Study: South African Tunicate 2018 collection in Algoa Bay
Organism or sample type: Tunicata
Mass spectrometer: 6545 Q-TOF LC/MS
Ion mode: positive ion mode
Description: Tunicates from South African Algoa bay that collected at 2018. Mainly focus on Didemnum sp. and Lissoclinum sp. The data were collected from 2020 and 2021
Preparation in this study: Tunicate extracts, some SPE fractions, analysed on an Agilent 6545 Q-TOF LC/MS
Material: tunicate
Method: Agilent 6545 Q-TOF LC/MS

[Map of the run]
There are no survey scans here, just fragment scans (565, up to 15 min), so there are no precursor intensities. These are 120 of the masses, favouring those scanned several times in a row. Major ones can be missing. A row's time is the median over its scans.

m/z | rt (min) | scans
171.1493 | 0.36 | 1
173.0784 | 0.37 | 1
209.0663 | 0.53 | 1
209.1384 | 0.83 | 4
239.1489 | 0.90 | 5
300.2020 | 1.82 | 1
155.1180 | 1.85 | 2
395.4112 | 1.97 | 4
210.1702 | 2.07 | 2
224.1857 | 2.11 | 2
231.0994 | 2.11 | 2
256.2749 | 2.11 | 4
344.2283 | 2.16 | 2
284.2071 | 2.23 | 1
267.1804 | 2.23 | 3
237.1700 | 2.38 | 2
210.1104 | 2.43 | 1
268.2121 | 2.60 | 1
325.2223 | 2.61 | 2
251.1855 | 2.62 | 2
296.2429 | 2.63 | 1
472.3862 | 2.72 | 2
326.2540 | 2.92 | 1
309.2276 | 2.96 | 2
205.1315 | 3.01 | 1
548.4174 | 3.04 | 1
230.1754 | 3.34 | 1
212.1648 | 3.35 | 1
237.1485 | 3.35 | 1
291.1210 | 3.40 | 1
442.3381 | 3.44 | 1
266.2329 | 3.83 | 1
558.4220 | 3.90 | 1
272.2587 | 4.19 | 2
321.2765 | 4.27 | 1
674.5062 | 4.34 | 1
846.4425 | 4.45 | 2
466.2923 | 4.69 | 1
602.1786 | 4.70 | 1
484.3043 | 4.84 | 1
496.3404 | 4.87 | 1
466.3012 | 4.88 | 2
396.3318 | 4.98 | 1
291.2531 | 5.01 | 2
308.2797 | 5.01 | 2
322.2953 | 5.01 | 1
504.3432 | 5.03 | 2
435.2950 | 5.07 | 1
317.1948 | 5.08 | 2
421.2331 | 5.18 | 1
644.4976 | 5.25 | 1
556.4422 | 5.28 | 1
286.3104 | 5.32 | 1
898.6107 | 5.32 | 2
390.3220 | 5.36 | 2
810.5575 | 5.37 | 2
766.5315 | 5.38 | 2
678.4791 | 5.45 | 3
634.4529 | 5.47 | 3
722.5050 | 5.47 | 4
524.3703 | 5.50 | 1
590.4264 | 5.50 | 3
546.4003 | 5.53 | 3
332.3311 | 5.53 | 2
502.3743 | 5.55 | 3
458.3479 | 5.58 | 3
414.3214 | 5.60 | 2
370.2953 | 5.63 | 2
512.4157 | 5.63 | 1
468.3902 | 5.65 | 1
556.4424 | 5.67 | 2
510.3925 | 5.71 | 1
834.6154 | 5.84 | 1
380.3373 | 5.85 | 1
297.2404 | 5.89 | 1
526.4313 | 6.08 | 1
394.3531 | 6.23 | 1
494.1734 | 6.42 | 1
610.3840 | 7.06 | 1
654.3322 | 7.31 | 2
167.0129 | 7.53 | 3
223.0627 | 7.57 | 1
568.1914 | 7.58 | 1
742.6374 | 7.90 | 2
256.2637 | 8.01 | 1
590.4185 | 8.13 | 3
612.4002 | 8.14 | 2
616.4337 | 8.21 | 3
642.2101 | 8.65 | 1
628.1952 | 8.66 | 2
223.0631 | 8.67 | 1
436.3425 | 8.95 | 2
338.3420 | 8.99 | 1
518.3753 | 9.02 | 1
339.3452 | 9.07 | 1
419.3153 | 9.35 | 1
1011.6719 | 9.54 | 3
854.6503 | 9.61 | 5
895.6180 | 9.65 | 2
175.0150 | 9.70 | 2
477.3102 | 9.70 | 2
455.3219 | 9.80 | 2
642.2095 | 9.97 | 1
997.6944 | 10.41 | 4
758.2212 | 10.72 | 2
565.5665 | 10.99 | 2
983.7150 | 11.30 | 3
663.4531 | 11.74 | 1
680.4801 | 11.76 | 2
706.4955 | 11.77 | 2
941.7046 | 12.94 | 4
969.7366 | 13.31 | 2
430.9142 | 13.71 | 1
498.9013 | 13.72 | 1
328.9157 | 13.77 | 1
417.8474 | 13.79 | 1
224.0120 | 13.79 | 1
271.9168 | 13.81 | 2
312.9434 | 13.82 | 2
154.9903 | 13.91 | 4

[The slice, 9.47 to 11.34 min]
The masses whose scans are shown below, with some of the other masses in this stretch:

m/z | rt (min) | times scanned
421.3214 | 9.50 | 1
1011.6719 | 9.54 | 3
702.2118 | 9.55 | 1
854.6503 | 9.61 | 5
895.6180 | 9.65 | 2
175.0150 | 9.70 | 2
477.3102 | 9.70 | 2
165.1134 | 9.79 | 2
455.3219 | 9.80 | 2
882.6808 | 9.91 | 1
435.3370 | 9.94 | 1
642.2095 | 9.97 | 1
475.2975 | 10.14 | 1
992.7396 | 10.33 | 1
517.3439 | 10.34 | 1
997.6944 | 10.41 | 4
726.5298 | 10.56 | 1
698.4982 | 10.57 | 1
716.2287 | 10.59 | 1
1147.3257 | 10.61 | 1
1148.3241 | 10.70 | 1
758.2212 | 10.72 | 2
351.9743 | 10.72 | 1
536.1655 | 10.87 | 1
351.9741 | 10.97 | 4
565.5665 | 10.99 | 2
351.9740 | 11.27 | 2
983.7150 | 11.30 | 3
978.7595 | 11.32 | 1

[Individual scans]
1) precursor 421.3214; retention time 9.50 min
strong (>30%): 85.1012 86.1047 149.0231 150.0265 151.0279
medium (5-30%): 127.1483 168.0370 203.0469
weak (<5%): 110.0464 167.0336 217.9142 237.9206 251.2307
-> Fragments with one fitting formula: 127.1483 C9H19+, 85.1012 C6H13+.

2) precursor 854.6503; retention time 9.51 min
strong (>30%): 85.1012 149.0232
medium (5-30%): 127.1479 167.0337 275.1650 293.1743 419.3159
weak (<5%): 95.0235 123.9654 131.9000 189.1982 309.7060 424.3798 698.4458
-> Fragments with one fitting formula: 127.1479 C9H19+, 85.1012 C6H13+.

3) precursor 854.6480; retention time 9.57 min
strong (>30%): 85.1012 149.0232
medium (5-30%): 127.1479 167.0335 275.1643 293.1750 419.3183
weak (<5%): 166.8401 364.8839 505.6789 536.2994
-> Fragments with one fitting formula: 127.1479 C9H19+, 85.1012 C6H13+.

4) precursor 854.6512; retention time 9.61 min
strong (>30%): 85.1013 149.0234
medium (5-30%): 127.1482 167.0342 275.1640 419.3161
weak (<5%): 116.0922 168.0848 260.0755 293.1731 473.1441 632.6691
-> Fragments with one fitting formula: 127.1482 C9H19+, 85.1013 C6H13+.

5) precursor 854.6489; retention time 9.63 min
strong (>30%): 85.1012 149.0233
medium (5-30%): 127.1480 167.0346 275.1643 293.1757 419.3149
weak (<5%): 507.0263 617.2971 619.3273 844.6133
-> Fragments with one fitting formula: 127.1480 C9H19+, 85.1012 C6H13+.

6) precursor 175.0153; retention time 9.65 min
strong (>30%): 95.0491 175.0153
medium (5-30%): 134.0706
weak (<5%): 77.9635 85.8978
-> Best ion formula, uncertain: C6H8O4P+.
Fragment ions:
- m/z 175.0153 precursor
- m/z 95.0491 C6H7O+ (HPO3 lost)
Candidates for C6H7O4P [M+H]+, with the chance of each:
- Phenylphosphoric acid, O=P(O)(O)Oc1ccccc1 (0.48)
- none of these (0.52)

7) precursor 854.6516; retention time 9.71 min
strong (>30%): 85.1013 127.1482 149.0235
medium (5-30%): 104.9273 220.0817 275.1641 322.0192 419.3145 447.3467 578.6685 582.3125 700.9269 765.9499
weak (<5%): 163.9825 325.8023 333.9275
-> Fragments with one fitting formula: 127.1482 C9H19+, 85.1013 C6H13+.

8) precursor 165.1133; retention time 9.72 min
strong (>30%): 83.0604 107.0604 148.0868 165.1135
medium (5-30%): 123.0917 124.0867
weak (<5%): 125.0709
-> The ion is C8H13N4+.
Fragment ions:
- m/z 165.1135 precursor
- m/z 148.0868 C8H10N3+ (NH3 lost)
- m/z 124.0867 C6H10N3+ (C2H3N lost)
- m/z 123.0917 C7H11N2+ (CH2N2 lost)
- m/z 107.0604 C6H7N2+ (C2H6N2 lost)
- m/z 83.0604 C4H7N2+ (C4H6N2 lost)

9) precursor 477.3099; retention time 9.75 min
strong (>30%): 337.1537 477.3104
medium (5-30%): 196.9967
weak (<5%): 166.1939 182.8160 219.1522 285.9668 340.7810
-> Best ion formula, uncertain: C26H47NaO4P+.
Fragment ions:
- m/z 477.3104 precursor
- m/z 337.1537 C16H27NaO4P+ (C10H20 lost)
- m/z 196.9967 C6H7NaO4P+
Candidates for C26H47O4P [M+Na]+, with the chance of each:
- bis(8-methylnonyl) phenyl phosphate, CC(C)CCCCCCCOP(=O)(OCCCCCCCC(C)C)Oc1ccccc1 (0.39)
- none of these (0.61)

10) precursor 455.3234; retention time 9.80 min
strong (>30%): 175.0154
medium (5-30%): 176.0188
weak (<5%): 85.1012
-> Tentative formulas, best first: C21H48N2O6P+, score 0.14.

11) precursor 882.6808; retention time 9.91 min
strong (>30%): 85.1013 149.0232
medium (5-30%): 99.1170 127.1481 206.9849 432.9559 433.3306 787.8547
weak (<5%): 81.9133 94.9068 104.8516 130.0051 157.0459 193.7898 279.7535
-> Fragments with one fitting formula: 127.1481 C9H19+, 99.1170 C7H15+, 85.1013 C6H13+.

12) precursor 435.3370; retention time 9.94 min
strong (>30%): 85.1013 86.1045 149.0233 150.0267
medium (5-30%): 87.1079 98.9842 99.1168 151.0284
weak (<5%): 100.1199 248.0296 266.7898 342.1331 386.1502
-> Fragments with one fitting formula: 99.1168 C7H15+, 85.1013 C6H13+.

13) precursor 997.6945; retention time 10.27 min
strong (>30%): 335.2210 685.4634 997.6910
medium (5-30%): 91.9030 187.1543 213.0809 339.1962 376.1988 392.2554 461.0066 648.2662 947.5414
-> Best ion formula, uncertain: C57H98NaO12+.
Fragment ions:
- m/z 997.6910 precursor
- m/z 685.4634 C39H66NaO8+
- m/z 339.1962 C22H27O3+

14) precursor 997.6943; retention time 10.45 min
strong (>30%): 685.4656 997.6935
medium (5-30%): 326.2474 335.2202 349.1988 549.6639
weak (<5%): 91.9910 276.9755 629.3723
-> Best ion formula, uncertain: C57H98NaO12+.
Fragment ions:
- m/z 997.6935 precursor
- m/z 349.1988 C18H30NaO5+

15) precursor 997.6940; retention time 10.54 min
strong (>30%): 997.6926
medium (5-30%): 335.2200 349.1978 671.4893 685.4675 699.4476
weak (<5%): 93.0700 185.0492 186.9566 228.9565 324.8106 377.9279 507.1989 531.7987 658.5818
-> Best ion formula, uncertain: C57H98NaO12+.
Fragment ions:
- m/z 997.6926 precursor
- m/z 349.1978 C18H30NaO5+
- m/z 93.0700 C7H9+

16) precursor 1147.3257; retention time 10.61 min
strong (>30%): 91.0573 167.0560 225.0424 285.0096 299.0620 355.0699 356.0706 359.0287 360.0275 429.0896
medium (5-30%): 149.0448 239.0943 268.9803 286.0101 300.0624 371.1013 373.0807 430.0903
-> Likely siloxane background ion.

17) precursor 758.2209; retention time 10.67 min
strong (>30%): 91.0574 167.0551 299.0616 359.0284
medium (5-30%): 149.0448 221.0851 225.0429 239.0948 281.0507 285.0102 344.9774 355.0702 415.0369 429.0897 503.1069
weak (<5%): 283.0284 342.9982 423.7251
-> Likely siloxane background ion.

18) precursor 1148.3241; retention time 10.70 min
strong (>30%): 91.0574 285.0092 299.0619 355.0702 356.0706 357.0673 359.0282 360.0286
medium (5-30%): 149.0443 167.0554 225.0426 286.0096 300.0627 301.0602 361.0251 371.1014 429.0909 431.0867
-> Likely siloxane background ion.

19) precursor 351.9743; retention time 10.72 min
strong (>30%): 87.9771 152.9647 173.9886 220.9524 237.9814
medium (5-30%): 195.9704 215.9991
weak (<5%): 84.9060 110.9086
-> Likely inorganic or metal-containing ion.

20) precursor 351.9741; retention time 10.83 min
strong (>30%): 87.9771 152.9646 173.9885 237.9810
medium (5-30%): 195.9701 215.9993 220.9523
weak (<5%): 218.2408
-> Likely inorganic or metal-containing ion.

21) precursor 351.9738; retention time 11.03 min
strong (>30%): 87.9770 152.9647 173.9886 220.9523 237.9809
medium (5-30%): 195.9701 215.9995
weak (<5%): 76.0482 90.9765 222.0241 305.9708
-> Likely inorganic or metal-containing ion.

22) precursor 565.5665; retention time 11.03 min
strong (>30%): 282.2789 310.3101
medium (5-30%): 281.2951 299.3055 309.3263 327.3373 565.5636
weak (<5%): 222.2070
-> [M+H]+ of C36H72N2O2; probably N-[2-(hexadecanoylamino)ethyl]octadecanamide, CCCCCCCCCCCCCCCCCC(=O)NCCNC(=O)CCCCCCCCCCCCCCC or a near isomer. Class: Fatty Acyls.
Fragment ions:
- m/z 565.5636 precursor
- m/z 327.3373 C20H43N2O+
- m/z 310.3101 C20H40NO+
- m/z 309.3263 C20H41N2+
- m/z 299.3055 C18H39N2O+
- m/z 282.2789 C18H36NO+
- m/z 281.2951 C18H37N2+

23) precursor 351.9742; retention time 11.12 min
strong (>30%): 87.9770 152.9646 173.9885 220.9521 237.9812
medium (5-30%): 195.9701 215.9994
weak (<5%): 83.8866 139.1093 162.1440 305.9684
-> Likely inorganic or metal-containing ion.

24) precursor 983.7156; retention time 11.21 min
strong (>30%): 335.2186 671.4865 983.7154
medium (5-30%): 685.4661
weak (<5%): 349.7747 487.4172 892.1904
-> Best ion formula, uncertain: C57H100NaO11+.
Fragment ions:
- m/z 983.7154 precursor
- m/z 335.2186 C18H32NaO4+

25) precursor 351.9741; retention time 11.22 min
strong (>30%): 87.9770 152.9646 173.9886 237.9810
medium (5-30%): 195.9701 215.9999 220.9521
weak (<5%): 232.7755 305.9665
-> Likely inorganic or metal-containing ion.

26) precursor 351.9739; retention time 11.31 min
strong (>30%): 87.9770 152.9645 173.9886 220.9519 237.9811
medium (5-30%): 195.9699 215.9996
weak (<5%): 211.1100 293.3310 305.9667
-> Likely inorganic or metal-containing ion.

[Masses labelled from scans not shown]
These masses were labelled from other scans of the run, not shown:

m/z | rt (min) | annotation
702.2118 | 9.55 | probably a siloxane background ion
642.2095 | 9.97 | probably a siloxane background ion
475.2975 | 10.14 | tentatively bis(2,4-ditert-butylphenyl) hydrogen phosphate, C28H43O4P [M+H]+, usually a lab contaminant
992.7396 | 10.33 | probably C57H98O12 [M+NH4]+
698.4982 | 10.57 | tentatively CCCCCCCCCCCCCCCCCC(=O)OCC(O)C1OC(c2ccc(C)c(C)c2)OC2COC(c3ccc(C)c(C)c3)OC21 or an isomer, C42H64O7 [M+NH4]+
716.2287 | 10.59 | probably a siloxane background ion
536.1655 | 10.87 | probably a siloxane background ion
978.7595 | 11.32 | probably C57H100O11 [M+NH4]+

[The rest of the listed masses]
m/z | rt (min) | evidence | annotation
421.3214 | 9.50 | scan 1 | unknown
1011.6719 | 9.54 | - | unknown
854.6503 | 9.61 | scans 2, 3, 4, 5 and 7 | unknown
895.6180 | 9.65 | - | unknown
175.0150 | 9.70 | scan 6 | tentatively C6H8O4P+
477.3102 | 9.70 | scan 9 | tentatively C26H47NaO4P+
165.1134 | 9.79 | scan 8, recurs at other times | C8H13N4+ (perhaps background, or a peak's tail)
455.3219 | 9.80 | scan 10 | unknown
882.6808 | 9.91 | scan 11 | unknown
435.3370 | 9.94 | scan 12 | unknown
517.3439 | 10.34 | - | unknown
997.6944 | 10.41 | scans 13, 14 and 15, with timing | probably [M+Na]+ of the molecule that gives 992.7396 (C57H98O12)
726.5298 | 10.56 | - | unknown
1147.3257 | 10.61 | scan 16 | probably a siloxane background ion
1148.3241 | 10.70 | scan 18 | probably a siloxane background ion
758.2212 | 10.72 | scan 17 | probably a siloxane background ion
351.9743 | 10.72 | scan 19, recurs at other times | probably an inorganic or metal-containing ion (perhaps background, or a peak's tail)
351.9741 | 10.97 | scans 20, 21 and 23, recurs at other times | probably an inorganic or metal-containing ion (perhaps background, or a peak's tail)
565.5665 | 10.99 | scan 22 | likely N-[2-(hexadecanoylamino)ethyl]octadecanamide or an isomer, C36H72N2O2 [M+H]+, usually a lab contaminant
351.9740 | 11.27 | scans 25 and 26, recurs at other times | probably an inorganic or metal-containing ion (perhaps background, or a peak's tail)
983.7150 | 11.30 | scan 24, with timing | probably [M+Na]+ of the molecule that gives 978.7595 (C57H100O11)

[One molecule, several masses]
- At 10.33 min, 2 masses probably come from one molecule, C57H98O12: 992.7396 [M+NH4]+ and 997.6944 [M+Na]+.
- At 11.32 min, 2 masses probably come from one molecule, C57H100O11: 978.7595 [M+NH4]+ and 983.7150 [M+Na]+.